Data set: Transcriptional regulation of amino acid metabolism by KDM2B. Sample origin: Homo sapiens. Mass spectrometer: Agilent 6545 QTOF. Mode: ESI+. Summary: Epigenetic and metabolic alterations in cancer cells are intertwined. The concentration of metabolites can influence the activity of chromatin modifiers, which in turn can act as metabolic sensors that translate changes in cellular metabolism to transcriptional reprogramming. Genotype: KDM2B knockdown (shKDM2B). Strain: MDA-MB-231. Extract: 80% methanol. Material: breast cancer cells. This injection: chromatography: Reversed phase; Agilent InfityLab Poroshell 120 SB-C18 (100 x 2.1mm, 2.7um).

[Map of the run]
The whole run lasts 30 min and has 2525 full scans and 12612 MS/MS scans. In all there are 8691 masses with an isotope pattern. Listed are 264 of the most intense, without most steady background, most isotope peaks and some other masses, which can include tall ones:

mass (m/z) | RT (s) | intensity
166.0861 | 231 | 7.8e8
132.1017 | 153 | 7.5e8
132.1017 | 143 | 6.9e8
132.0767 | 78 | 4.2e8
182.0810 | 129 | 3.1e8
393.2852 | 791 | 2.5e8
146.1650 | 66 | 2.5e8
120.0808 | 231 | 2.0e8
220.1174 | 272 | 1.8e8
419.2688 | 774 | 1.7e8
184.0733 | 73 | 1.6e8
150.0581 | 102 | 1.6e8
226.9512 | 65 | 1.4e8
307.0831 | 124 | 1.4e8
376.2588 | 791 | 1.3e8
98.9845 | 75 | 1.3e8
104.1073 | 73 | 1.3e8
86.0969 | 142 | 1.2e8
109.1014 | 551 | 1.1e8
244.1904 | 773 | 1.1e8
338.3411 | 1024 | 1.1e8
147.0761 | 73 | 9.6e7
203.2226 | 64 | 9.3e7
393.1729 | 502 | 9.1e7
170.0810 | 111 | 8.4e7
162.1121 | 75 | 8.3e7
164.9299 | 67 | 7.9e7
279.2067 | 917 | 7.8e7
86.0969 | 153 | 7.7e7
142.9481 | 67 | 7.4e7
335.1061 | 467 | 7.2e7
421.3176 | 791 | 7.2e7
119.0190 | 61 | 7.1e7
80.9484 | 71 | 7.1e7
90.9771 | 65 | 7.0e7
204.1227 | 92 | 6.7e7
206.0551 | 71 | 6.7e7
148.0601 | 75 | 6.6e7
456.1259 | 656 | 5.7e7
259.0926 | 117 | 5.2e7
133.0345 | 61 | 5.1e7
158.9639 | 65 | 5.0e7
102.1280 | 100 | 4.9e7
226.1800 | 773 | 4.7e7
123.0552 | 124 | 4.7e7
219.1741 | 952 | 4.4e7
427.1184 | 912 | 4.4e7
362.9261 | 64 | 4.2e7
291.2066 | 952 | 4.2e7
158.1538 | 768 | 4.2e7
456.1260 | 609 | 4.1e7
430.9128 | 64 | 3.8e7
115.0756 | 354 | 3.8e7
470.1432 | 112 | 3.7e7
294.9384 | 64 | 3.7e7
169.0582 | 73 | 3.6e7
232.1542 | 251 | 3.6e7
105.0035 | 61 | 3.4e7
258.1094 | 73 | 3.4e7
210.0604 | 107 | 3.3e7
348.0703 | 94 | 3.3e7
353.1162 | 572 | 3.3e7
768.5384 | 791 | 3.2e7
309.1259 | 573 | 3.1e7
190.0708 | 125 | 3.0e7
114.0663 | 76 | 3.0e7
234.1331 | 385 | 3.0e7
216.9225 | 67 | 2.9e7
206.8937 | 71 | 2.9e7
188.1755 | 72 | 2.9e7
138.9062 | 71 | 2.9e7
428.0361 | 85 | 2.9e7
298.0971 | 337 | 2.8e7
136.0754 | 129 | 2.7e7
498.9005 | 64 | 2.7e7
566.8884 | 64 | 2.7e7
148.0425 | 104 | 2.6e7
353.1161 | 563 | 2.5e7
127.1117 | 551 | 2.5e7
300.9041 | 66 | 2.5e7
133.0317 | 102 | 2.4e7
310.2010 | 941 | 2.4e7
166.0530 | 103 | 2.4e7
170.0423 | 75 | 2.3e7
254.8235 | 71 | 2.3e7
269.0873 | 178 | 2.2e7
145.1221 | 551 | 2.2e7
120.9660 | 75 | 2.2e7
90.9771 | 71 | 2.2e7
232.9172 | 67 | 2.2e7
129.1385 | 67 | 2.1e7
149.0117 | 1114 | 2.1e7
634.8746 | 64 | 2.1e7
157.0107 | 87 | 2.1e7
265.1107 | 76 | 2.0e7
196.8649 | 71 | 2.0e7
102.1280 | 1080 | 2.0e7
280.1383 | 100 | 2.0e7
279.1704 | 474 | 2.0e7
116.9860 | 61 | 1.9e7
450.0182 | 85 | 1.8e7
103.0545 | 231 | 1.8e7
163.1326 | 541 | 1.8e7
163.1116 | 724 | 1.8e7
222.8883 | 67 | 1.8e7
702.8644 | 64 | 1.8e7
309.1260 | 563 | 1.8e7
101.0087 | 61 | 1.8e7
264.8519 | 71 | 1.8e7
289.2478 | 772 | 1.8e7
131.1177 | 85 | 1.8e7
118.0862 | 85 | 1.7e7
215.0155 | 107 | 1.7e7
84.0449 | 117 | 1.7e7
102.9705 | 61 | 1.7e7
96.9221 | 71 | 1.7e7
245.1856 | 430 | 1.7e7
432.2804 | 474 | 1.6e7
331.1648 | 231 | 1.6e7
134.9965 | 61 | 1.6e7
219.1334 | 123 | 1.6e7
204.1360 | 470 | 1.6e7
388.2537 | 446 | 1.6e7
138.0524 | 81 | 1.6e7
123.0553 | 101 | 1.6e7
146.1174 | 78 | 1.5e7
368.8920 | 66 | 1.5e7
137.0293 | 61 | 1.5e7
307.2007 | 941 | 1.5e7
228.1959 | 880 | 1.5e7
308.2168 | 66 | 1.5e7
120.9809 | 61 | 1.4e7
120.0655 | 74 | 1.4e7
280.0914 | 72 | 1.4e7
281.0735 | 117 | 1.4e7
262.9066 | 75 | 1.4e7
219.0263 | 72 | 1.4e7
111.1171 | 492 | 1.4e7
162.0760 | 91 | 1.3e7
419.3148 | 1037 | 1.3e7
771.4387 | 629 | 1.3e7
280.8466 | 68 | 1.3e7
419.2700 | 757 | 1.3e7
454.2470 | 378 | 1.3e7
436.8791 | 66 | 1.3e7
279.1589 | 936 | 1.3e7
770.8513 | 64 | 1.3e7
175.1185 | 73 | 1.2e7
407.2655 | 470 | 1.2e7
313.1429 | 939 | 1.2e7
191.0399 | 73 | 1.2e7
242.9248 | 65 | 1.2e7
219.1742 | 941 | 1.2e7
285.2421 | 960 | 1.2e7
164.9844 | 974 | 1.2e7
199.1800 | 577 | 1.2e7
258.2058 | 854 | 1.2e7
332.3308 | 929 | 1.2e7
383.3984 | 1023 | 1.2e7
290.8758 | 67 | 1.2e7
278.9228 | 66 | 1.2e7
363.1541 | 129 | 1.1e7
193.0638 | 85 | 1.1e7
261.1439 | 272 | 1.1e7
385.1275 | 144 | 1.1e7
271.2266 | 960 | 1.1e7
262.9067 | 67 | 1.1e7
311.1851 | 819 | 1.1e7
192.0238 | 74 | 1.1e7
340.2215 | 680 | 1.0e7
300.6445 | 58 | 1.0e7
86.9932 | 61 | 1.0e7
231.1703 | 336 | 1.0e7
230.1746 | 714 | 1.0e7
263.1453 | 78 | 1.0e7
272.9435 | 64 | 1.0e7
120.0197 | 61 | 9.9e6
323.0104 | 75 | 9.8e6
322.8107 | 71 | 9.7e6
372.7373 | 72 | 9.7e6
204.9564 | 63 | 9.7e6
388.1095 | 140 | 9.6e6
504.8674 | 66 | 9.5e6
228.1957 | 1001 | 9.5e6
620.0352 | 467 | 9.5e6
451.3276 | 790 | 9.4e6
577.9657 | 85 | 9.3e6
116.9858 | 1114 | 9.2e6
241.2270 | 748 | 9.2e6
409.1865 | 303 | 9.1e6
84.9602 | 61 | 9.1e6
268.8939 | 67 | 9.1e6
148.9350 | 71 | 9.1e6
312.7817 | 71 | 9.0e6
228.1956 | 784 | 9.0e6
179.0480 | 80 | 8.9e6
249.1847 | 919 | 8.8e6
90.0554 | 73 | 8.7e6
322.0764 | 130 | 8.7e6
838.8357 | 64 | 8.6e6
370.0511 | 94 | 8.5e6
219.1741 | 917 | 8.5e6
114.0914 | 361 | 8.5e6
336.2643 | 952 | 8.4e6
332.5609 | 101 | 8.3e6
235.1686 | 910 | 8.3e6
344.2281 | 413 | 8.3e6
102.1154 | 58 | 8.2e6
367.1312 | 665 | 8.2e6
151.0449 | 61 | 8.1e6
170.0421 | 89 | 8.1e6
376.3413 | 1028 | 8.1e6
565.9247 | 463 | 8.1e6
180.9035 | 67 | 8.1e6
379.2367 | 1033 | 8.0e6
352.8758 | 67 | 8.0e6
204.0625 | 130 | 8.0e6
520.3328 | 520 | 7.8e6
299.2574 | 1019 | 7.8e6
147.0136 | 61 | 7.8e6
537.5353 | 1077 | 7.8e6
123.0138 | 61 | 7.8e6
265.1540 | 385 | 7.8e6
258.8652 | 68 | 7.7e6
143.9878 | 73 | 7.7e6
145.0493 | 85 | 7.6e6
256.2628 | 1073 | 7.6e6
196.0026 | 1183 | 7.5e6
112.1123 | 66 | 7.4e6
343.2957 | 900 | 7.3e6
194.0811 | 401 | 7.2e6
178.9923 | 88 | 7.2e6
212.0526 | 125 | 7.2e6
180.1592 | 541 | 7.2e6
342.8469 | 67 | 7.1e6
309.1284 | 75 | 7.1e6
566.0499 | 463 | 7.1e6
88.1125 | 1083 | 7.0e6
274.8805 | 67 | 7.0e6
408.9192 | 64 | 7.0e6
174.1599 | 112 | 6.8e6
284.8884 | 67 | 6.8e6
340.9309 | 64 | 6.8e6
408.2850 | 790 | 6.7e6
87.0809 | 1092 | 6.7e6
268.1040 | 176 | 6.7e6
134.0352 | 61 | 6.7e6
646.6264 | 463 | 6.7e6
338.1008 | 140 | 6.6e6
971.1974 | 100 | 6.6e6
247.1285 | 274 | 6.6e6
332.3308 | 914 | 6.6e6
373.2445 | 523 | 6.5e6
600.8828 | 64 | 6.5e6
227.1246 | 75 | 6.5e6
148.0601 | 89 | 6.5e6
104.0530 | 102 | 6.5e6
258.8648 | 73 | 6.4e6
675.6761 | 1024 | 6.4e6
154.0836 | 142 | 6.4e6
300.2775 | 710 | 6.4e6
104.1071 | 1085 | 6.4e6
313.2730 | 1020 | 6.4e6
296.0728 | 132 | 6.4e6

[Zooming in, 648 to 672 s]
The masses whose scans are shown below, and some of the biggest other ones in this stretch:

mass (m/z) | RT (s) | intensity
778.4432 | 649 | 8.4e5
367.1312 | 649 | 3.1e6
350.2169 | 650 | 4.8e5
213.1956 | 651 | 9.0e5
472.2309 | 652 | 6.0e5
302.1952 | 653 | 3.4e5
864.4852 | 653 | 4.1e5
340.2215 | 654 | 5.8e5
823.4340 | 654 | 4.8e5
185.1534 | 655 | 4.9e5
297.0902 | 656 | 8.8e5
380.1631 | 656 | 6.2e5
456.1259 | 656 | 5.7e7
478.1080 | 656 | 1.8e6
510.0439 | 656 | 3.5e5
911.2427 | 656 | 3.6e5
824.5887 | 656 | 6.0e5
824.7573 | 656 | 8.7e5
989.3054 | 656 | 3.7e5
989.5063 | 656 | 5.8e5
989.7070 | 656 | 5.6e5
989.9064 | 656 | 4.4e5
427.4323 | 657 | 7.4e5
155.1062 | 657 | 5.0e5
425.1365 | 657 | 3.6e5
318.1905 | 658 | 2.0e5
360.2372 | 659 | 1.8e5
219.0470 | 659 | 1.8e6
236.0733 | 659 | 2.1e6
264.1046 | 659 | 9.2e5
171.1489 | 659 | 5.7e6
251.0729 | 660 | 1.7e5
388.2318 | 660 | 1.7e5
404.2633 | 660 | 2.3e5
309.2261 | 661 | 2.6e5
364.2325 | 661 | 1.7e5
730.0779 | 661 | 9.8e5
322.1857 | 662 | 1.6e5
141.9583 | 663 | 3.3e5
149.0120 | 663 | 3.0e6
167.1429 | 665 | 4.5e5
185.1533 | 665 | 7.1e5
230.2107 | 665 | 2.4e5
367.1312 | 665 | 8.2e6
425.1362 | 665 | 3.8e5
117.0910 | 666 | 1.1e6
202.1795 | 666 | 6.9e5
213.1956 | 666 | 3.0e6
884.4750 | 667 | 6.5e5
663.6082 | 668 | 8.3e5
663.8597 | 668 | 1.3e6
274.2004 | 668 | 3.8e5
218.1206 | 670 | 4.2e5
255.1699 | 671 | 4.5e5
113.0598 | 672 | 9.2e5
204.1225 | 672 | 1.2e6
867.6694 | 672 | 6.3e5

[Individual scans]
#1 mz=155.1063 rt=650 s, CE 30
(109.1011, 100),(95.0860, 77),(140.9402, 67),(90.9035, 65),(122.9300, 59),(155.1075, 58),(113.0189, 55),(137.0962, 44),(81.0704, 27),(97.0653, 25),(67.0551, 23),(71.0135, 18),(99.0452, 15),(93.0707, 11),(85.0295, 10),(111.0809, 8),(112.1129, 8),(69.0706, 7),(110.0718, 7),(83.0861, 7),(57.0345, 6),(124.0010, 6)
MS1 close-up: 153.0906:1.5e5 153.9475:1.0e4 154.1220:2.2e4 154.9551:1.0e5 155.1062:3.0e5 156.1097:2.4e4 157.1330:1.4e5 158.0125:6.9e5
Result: C9H15O2+; most likely C9H14O2 as [M+H]+. No structure assigned.
Assigned peaks: 155.1075: C9H15O2+ precursor | 137.0962: C9H13O+ (loss of H2O) | 111.0809: C7H11O+ (loss of C2H4O) | 109.1011: C8H13+ (loss of CH2O2) | 99.0452: C5H7O2+ (loss of C4H8) | 97.0653: C6H9O+ (loss of C3H6O) | 95.0860: C7H11+ (loss of C2H4O2) | 93.0707: C7H9+ (loss of C2H6O2) | 85.0295: C4H5O2+ (loss of C5H10) | 83.0861: C6H11+ (loss of C3H4O2) | 81.0704: C6H9+ (loss of C3H6O2) | 71.0135: C3H3O2+ (loss of C6H12) | 69.0706: C5H9+ (loss of C4H6O2) | 67.0551: C5H7+ (loss of C4H8O2) | 57.0345: C3H5O+ (loss of C6H10O)

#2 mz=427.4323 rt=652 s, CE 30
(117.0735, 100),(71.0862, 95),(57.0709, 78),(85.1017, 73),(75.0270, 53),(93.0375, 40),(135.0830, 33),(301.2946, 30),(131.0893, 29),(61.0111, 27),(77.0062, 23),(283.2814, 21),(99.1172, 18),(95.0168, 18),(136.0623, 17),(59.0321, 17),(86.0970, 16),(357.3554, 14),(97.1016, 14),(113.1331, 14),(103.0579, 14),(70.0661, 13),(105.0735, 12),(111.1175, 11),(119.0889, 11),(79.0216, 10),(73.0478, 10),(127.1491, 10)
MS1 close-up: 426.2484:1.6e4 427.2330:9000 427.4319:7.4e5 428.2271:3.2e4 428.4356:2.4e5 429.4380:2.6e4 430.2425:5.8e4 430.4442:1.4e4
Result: Low-mass fragments fit 136.0623 C5H6N5+, 113.1331 C8H17+, 111.1175 C8H15+, 99.1172 C7H15+, 97.1016 C7H13+, 86.0970 C5H12N+, 85.1017 C6H13+, 71.0862 C5H11+. Often a marker: 136.0623 (protonated adenine), 86.0970 (leucine or isoleucine immonium); isomers are possible.

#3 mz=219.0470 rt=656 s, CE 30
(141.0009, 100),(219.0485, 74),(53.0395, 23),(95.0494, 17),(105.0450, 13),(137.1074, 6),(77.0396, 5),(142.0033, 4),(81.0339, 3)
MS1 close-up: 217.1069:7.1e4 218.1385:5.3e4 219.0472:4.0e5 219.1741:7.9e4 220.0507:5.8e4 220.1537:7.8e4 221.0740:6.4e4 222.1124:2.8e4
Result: [M+H]+ of C12H10O2S, probably Diphenylsulfone, O=S(=O)(c1ccccc1)c1ccccc1. Class: Benzene and substituted derivatives.
Assigned peaks: 219.0485: C12H11O2S+ precursor | 141.0009: C6H5O2S+ (piece *S(=O)(=O)c1ccccc1) | 95.0494: C6H7O+ | 77.0396: C6H5+ phenyl | 53.0395: C4H5+
Possible structures for C12H10O2S [M+H]+ (probability): Diphenylsulfone, O=S(=O)(c1ccccc1)c1ccccc1, p=0.88 | none of these, p=0.12

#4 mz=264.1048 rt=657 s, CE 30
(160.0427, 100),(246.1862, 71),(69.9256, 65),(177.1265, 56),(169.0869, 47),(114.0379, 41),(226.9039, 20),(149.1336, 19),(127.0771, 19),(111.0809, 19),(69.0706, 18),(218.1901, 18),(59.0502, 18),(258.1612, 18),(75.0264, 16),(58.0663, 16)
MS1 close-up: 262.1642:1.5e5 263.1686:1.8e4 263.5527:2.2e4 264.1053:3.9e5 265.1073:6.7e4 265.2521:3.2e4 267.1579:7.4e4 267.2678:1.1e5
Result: Low-mass fragments fit 111.0809 C7H11O+, 69.0706 C5H9+.

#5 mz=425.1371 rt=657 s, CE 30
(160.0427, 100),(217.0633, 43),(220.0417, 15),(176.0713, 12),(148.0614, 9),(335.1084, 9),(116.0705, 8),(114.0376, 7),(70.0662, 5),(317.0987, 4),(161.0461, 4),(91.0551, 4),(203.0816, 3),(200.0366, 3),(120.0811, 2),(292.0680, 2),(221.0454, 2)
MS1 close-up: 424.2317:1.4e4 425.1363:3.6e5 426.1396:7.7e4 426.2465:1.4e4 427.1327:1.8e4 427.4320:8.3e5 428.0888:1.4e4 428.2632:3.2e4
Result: Best ion formula, uncertain: C19H25N2O7S+. This spectrum alone may not be enough to confirm it.
Assigned peaks: 176.0713: C10H10NO2+ | 160.0427: C6H10NO2S+ | 148.0614: C5H10NO4+ | 116.0705: C5H10NO2+ | 114.0376: C5H8NS+ | 70.0662: C4H8N+
Possible structures for C19H24N2O7S [M+H]+ (probability): Furbucillin, CC(C)CC(OC(=O)c1ccco1)C(=O)NC1C(=O)N2C1SC(C)(C)C2C(=O)O, p=0.48 | none of these, p=0.52

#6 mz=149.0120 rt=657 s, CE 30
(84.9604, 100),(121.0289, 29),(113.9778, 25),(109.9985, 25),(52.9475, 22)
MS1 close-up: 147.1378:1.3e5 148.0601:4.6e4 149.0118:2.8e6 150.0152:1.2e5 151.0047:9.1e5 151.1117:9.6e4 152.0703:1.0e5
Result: Reads as inorganic or metal-containing ion.

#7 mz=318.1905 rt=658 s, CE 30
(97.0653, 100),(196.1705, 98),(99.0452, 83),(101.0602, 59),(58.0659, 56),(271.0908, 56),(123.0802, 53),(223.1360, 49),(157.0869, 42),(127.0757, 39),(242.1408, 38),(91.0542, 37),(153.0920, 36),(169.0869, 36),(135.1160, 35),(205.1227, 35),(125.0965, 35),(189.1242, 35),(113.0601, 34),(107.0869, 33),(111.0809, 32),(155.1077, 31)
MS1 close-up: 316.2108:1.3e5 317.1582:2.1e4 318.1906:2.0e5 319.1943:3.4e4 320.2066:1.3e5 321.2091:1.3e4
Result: Best ion formula, uncertain: C15H28NO6+.
Assigned peaks: 205.1227: C13H17O2+ | 196.1705: C12H22NO+ | 169.0869: C9H13O3+ | 157.0869: C8H13O3+ | 155.1077: C9H15O2+ | 153.0920: C9H13O2+ | 127.0757: C7H11O2+ | 125.0965: C8H13O+ | 123.0802: C8H11O+ | 113.0601: C6H9O2+ | 111.0809: C7H11O+ | 107.0869: C8H11+ | 101.0602: C5H9O2+ | 99.0452: C5H7O2+ | 97.0653: C6H9O+ | 91.0542: C7H7+ | 58.0659: C3H8N+

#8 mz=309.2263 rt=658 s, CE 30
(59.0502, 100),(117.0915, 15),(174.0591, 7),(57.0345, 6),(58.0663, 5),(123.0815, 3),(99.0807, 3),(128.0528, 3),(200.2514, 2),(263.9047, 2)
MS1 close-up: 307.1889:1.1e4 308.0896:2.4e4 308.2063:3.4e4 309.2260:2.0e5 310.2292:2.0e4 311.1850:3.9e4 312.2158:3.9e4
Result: C15H33O6+; most likely C15H32O6 as [M+H]+. No structure assigned. Class: Organooxygen compounds.
Assigned peaks: 117.0915: C6H13O2+ | 59.0502: C3H7O+ | 57.0345: C3H5O+
Possible structures for C15H32O6 [M+H]+ (probability): PPG (5), CC(O)COC(C)COC(C)COC(C)COC(C)CO, p=0.28 | CC(O)COCC(C)OC(C)COCC(C)OC(C)CO, p=0.08 | CC(O)COC(C)COCC(C)OCC(C)OCC(C)O, p=0.04 | OCCCOCCCOCCCOCCCOCCCO, p=0.03 | none of these, p=0.57

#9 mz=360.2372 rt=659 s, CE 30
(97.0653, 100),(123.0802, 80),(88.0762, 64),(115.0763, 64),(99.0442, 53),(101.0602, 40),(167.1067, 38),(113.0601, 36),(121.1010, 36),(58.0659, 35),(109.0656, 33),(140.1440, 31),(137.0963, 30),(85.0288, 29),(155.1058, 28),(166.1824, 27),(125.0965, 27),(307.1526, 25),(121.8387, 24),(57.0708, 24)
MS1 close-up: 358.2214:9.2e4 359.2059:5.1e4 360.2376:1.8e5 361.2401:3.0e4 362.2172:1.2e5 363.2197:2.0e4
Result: Best ion formula, uncertain: C18H34NO6+.
Assigned peaks: 167.1067: C10H15O2+ | 140.1440: C9H18N+ | 137.0963: C9H13O+ | 125.0965: C8H13O+ | 123.0802: C8H11O+ | 121.1010: C9H13+ | 115.0763: C6H11O2+ | 113.0601: C6H9O2+ | 109.0656: C7H9O+ | 101.0602: C5H9O2+ | 99.0442: C5H7O2+ | 97.0653: C6H9O+ | 88.0762: C4H10NO+ | 85.0288: C4H5O2+ | 58.0659: C3H8N+ | 57.0708: C4H9+

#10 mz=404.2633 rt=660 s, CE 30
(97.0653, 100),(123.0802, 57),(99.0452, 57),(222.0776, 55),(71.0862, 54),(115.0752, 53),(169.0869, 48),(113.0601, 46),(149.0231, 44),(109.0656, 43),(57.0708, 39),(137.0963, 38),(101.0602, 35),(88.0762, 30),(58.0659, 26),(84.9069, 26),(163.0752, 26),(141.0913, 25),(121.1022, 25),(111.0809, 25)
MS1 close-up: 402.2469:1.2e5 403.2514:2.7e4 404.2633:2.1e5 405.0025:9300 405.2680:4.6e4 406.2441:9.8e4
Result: Best ion formula, uncertain: C20H38NO7+.
Assigned peaks: 222.0776: C11H12NO4+ | 169.0869: C9H13O3+ | 163.0752: C10H11O2+ | 149.0231: C8H5O3+ | 141.0913: C8H13O2+ | 137.0963: C9H13O+ | 123.0802: C8H11O+ | 121.1022: C9H13+ | 115.0752: C6H11O2+ | 113.0601: C6H9O2+ | 111.0809: C7H11O+ | 109.0656: C7H9O+ | 101.0602: C5H9O2+ | 99.0452: C5H7O2+ | 97.0653: C6H9O+ | 71.0862: C5H11+ | 57.0708: C4H9+

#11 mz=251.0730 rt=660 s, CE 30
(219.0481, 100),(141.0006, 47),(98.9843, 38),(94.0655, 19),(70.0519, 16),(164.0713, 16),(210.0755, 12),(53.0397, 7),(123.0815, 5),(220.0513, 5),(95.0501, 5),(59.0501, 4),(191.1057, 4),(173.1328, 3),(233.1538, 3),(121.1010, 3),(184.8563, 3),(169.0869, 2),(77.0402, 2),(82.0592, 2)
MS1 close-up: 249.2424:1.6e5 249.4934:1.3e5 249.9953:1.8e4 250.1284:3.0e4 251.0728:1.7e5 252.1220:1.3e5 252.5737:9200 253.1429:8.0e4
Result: Neutral losses: CH4O to 219.0481.

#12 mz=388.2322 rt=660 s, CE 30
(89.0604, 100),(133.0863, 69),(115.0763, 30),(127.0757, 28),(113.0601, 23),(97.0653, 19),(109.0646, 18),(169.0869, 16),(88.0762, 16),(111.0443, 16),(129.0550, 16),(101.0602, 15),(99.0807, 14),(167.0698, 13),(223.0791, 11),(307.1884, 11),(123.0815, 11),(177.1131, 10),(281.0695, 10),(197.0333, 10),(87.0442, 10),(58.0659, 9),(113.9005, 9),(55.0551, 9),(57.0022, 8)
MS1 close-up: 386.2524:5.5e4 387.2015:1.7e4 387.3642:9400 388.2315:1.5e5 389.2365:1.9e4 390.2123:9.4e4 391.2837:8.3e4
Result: C19H34NO7+; most likely C19H30O7 as [M+NH4]+. No structure assigned.
Assigned peaks: 177.1131: C8H17O4+ | 169.0869: C9H13O3+ | 133.0863: C6H13O3+ | 129.0550: C6H9O3+ | 127.0757: C7H11O2+ | 123.0815: C8H11O+ | 115.0763: C6H11O2+ | 113.0601: C6H9O2+ | 111.0443: C6H7O2+ | 109.0646: C7H9O+ | 101.0602: C5H9O2+ | 99.0807: C6H11O+ | 97.0653: C6H9O+ | 89.0604: C4H9O2+ | 87.0442: C4H7O2+ | 55.0551: C4H7+

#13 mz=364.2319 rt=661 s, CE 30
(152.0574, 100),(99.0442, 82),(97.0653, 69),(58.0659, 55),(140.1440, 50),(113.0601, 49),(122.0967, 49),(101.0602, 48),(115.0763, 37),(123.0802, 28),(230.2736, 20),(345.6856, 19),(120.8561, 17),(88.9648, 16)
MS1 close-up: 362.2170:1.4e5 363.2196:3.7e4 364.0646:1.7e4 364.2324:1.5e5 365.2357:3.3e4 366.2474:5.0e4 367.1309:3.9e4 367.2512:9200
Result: Best ion formula, uncertain: C17H34NO7+. This ion alone may not settle the call.
Assigned peaks: 140.1440: C9H18N+ | 123.0802: C8H11O+ | 122.0967: C8H12N+ | 115.0763: C6H11O2+ | 113.0601: C6H9O2+ | 101.0602: C5H9O2+ | 99.0442: C5H7O2+ | 97.0653: C6H9O+ | 58.0659: C3H8N+

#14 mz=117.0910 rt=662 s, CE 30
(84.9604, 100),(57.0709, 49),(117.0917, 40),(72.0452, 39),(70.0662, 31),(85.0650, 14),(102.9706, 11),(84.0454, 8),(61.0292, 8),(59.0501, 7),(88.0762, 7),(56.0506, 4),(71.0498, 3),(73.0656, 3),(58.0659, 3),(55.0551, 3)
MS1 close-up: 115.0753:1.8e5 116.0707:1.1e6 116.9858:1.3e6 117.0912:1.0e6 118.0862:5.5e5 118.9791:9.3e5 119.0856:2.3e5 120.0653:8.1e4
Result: Neutral losses: C2H4O2 to 57.0709. Low-mass fragments fit 88.0762 C4H10NO+, 85.0650 C5H9O+. The spectrum may be mixed.

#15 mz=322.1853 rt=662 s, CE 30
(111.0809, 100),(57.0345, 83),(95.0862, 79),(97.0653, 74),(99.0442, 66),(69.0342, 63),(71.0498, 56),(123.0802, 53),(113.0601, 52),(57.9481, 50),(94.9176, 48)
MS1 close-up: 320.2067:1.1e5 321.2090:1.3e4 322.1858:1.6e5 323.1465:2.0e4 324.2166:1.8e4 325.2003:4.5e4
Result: Best ion formula, uncertain: C14H28NO7+.
Assigned peaks: 123.0802: C8H11O+ | 113.0601: C6H9O2+ | 111.0809: C7H11O+ | 99.0442: C5H7O2+ | 97.0653: C6H9O+ | 95.0862: C7H11+ | 71.0498: C4H7O+ | 69.0342: C4H5O+ | 57.0345: C3H5O+
Possible structures for C14H24O7 [M+NH4]+ (probability): COC1OC(CO)C2OC(C)(C)OC2C1OC(=O)C(C)C, p=0.10 | CC(CCC1CC1C(=O)O)OC1OC(C)C(O)C(O)C1O, p=0.04 | none of these, p=0.86

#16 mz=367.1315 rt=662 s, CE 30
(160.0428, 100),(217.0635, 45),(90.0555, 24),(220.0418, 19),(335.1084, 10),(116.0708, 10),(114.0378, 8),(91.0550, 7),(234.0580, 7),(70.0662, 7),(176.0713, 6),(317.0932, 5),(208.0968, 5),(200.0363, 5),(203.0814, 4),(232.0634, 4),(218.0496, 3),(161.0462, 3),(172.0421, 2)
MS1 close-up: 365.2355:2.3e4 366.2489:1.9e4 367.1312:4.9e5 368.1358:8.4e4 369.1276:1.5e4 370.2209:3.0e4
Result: [M+H]+ of C17H22N2O5S, probably COC(=O)C(NC(=O)Cc1ccccc1)C1NC(C(=O)O)C(C)(C)S1. Class: Carboxylic acids and derivatives.
Assigned peaks: 208.0968: C11H14NO3+ (piece *C(NC(=O)Cc1ccccc1)C(=O)OC) | 203.0814: C11H11N2O2+ | 176.0713: C10H10NO2+ | 160.0428: C6H10NO2S+ (piece *C1NC(C(=O)O)C(C)(C)S1) | 116.0708: C5H10NO2+ | 114.0378: C5H8NS+ | 91.0550: C7H7+ benzyl/tropylium | 90.0555: C3H8NO2+ | 70.0662: C4H8N+
Possible structures for C17H22N2O5S [M+H]+ (probability): COC(=O)C(NC(=O)Cc1ccccc1)C1NC(C(=O)O)C(C)(C)S1, p=0.72 | none of these, p=0.28

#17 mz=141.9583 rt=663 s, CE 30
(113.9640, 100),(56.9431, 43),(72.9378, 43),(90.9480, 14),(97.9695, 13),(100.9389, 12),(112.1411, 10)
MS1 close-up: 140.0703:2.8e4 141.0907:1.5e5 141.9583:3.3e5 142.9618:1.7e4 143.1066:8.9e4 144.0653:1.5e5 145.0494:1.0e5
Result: Reads as inorganic or metal-containing ion.

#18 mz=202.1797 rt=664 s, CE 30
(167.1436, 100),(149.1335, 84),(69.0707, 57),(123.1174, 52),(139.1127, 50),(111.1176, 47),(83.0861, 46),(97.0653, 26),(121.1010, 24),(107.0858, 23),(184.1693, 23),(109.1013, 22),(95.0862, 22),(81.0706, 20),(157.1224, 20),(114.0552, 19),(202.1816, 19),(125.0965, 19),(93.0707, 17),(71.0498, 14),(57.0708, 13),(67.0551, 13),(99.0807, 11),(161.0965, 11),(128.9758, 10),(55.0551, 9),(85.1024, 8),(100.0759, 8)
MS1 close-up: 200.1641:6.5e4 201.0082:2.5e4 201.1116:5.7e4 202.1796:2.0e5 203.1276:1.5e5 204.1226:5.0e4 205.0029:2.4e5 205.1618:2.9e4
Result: C11H24NO2+; most likely C11H23NO2 as [M+H]+. No structure assigned.
Assigned peaks: 202.1816: C11H24NO2+ precursor | 184.1693: C11H22NO+ (loss of H2O) | 167.1436: C11H19O+ (loss of H2O + NH3) | 157.1224: C9H17O2+ (loss of C2H7N) | 149.1335: C11H17+ (loss of 2 H2O + NH3) | 139.1127: C9H15O+ | 125.0965: C8H13O+ | 123.1174: C9H15+ | 121.1010: C9H13+ | 111.1176: C8H15+ (loss of C3H9NO2) | 109.1013: C8H13+ | 107.0858: C8H11+ | 100.0759: C5H10NO+ | 99.0807: C6H11O+ | 97.0653: C6H9O+ | 95.0862: C7H11+ | 93.0707: C7H9+ | 85.1024: C6H13+ | 83.0861: C6H11+ | 81.0706: C6H9+ | 71.0498: C4H7O+ | 69.0707: C5H9+ | 67.0551: C5H7+ | 57.0708: C4H9+ | 55.0551: C4H7+
Possible structures for C11H23NO2 [M+H]+ (probability): 11-hydroxyundecanamide, NC(=O)CCCCCCCCCCO, p=0.12 | 3-hydroxyundecanamide, CCCCCCCCC(O)CC(N)=O, p=0.11 | 11-aminoundecanoicacid, NCCCCCCCCCCC(=O)O, p=0.05 | none of these, p=0.72

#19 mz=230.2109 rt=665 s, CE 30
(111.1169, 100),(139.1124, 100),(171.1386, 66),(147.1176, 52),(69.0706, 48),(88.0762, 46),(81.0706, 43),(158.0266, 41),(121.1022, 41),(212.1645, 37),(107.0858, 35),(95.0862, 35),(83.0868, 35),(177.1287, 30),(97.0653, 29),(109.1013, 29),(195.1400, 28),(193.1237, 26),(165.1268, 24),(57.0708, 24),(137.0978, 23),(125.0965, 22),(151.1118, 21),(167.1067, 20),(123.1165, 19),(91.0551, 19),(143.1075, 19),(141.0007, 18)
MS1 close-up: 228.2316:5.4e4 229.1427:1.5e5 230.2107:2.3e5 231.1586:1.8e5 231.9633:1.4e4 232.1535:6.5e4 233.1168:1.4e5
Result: Composition C13H28NO2+; not identified further.
Assigned peaks: 171.1386: C10H19O2+ (loss of C3H9N) | 143.1075: C8H15O2+ (loss of C5H13N) | 125.0965: C8H13O+ | 123.1165: C9H15+ | 121.1022: C9H13+ | 111.1169: C8H15+ | 109.1013: C8H13+ | 107.0858: C8H11+ | 97.0653: C6H9O+ | 95.0862: C7H11+ | 91.0551: C7H7+ | 83.0868: C6H11+ | 81.0706: C6H9+ | 69.0706: C5H9+ | 57.0708: C4H9+

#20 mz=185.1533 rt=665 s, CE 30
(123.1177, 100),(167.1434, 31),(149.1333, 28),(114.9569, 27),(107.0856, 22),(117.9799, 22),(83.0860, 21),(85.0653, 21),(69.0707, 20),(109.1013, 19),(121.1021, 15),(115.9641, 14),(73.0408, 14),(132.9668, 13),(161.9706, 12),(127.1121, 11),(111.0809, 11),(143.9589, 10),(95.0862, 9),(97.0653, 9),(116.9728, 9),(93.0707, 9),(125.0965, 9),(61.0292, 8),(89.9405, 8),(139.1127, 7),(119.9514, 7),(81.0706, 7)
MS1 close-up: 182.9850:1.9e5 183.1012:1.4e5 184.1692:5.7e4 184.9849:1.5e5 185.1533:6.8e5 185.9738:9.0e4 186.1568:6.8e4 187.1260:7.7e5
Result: Composition C11H21O2+; not identified further.
Assigned peaks: 167.1434: C11H19O+ (loss of H2O) | 149.1333: C11H17+ (loss of 2 H2O) | 139.1127: C9H15O+ (loss of C2H6O) | 127.1121: C8H15O+ (loss of C3H6O) | 125.0965: C8H13O+ (loss of C3H8O) | 123.1177: C9H15+ (loss of C2H6O2) | 121.1021: C9H13+ | 111.0809: C7H11O+ (loss of C4H10O) | 109.1013: C8H13+ (loss of C3H8O2) | 107.0856: C8H11+ | 97.0653: C6H9O+ (loss of C5H12O) | 95.0862: C7H11+ (loss of C4H10O2) | 93.0707: C7H9+ | 85.0653: C5H9O+ | 83.0860: C6H11+ | 81.0706: C6H9+ | 69.0707: C5H9+ | 61.0292: C2H5O2+

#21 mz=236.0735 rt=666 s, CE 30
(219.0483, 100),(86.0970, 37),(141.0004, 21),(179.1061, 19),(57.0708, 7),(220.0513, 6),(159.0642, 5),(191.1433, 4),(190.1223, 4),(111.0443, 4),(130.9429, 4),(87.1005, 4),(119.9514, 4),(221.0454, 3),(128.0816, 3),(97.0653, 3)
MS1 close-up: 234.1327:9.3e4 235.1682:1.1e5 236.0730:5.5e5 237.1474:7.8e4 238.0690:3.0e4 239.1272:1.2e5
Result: Appears at about the same time as scan 3, and together they fit one molecule, C12H10O2S, as [M+H]+ there and [M+NH4]+ here. [M+NH4]+ of C12H10O2S; best candidate, uncertain: Diphenylsulfone, O=S(=O)(c1ccccc1)c1ccccc1.
Assigned peaks: 219.0483: C12H11O2S+ (loss of NH3) | 141.0004: C6H5O2S+ (loss of C6H9N) | 57.0708: C4H9+
Possible structures for C12H10O2S [M+NH4]+ (probability): Diphenylsulfone, O=S(=O)(c1ccccc1)c1ccccc1, p=0.53 | none of these, p=0.47

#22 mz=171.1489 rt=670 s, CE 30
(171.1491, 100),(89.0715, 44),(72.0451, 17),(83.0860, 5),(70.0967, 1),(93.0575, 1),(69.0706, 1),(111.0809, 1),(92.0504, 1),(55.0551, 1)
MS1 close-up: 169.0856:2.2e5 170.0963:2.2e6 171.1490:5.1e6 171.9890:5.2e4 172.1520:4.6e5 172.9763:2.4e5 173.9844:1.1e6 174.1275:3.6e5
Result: [M+H]+ of C9H18N2O; best candidate, uncertain: 3-Cyclohexyl-1,1-dimethylurea, CN(C)C(=O)NC1CCCCC1.
Assigned peaks: 171.1491: C9H19N2O+ precursor | 89.0715: C3H9N2O+ (loss of C6H10) | 83.0860: C6H11+ (loss of C3H8N2O) | 72.0451: C3H6NO+ (loss of C6H13N)
Possible structures for C9H18N2O [M+H]+ (probability): 3-Cyclohexyl-1,1-dimethylurea, CN(C)C(=O)NC1CCCCC1, p=0.66 | none of these, p=0.34

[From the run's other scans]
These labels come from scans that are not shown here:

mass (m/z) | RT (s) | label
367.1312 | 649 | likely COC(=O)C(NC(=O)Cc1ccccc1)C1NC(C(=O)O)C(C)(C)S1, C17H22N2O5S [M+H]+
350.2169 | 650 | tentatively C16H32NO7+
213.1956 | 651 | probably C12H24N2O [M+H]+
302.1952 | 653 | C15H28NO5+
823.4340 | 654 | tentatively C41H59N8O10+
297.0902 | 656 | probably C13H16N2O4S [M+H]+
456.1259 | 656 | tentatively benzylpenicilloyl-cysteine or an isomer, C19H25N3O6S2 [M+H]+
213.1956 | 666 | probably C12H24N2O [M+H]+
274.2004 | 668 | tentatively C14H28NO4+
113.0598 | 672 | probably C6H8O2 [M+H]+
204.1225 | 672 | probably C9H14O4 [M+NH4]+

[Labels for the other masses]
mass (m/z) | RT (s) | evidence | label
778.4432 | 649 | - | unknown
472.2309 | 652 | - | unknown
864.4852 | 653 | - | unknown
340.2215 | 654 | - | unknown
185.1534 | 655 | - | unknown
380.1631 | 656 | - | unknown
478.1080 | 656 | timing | probably [M+Na]+ of the molecule that gives 456.1259 (tentatively benzylpenicilloyl-cysteine or an isomer)
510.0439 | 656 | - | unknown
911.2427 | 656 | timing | probably [2M+H]+ of the molecule that gives 456.1259 (tentatively benzylpenicilloyl-cysteine or an isomer)
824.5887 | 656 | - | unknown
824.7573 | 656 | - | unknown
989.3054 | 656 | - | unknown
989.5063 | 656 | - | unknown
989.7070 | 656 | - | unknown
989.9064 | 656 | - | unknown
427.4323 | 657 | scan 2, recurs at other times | unknown (perhaps background, or a peak's tail)
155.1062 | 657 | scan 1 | probably C9H14O2 [M+H]+
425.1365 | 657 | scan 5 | tentatively C19H25N2O7S+
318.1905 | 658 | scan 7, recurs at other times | tentatively C15H28NO6+ (perhaps background, or a peak's tail)
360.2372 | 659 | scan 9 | tentatively C18H34NO6+
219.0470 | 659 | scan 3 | likely Diphenylsulfone, C12H10O2S [M+H]+, usually a lab contaminant
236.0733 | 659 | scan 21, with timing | probably [M+NH4]+ of the molecule that gives 219.0470 (likely Diphenylsulfone), usually a lab contaminant
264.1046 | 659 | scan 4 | unknown
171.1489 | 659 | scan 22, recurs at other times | tentatively 3-Cyclohexyl-1,1-dimethylurea, C9H18N2O [M+H]+ (perhaps background, or a peak's tail)
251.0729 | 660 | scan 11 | unknown
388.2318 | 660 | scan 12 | probably C19H30O7 [M+NH4]+
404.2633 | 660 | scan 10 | tentatively C20H38NO7+
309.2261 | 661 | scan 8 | probably C15H32O6 [M+H]+
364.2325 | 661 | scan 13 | tentatively C17H34NO7+
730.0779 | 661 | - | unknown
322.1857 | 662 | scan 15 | tentatively C14H28NO7+
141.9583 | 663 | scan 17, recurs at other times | probably an inorganic or metal-containing ion (perhaps background, or a peak's tail)
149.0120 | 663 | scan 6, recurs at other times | probably an inorganic or metal-containing ion (perhaps background, or a peak's tail)
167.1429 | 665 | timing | probably an in-source fragment of the molecule that gives 202.1795 (C11H23NO2)
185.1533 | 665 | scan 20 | C11H21O2+
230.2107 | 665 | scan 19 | C13H28NO2+
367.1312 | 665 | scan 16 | likely COC(=O)C(NC(=O)Cc1ccccc1)C1NC(C(=O)O)C(C)(C)S1, C17H22N2O5S [M+H]+
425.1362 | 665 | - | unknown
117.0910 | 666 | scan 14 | unknown
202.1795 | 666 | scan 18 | probably C11H23NO2 [M+H]+
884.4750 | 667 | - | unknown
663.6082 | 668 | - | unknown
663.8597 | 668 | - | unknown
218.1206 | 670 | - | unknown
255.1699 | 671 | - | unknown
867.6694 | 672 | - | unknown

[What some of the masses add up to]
- At 656 s, 3 masses probably come from one molecule, tentatively benzylpenicilloyl-cysteine or an isomer (C19H25N3O6S2): 456.1259 [M+H]+, 478.1080 [M+Na]+ and 911.2427 [2M+H]+.
- At 659 s, 2 masses probably come from one molecule, likely Diphenylsulfone (C12H10O2S), usually a lab contaminant: 219.0470 [M+H]+ and 236.0733 [M+NH4]+.
- At 666 s, 2 masses probably come from one molecule, C11H23NO2: 202.1795 [M+H]+ and 167.1429 fragment.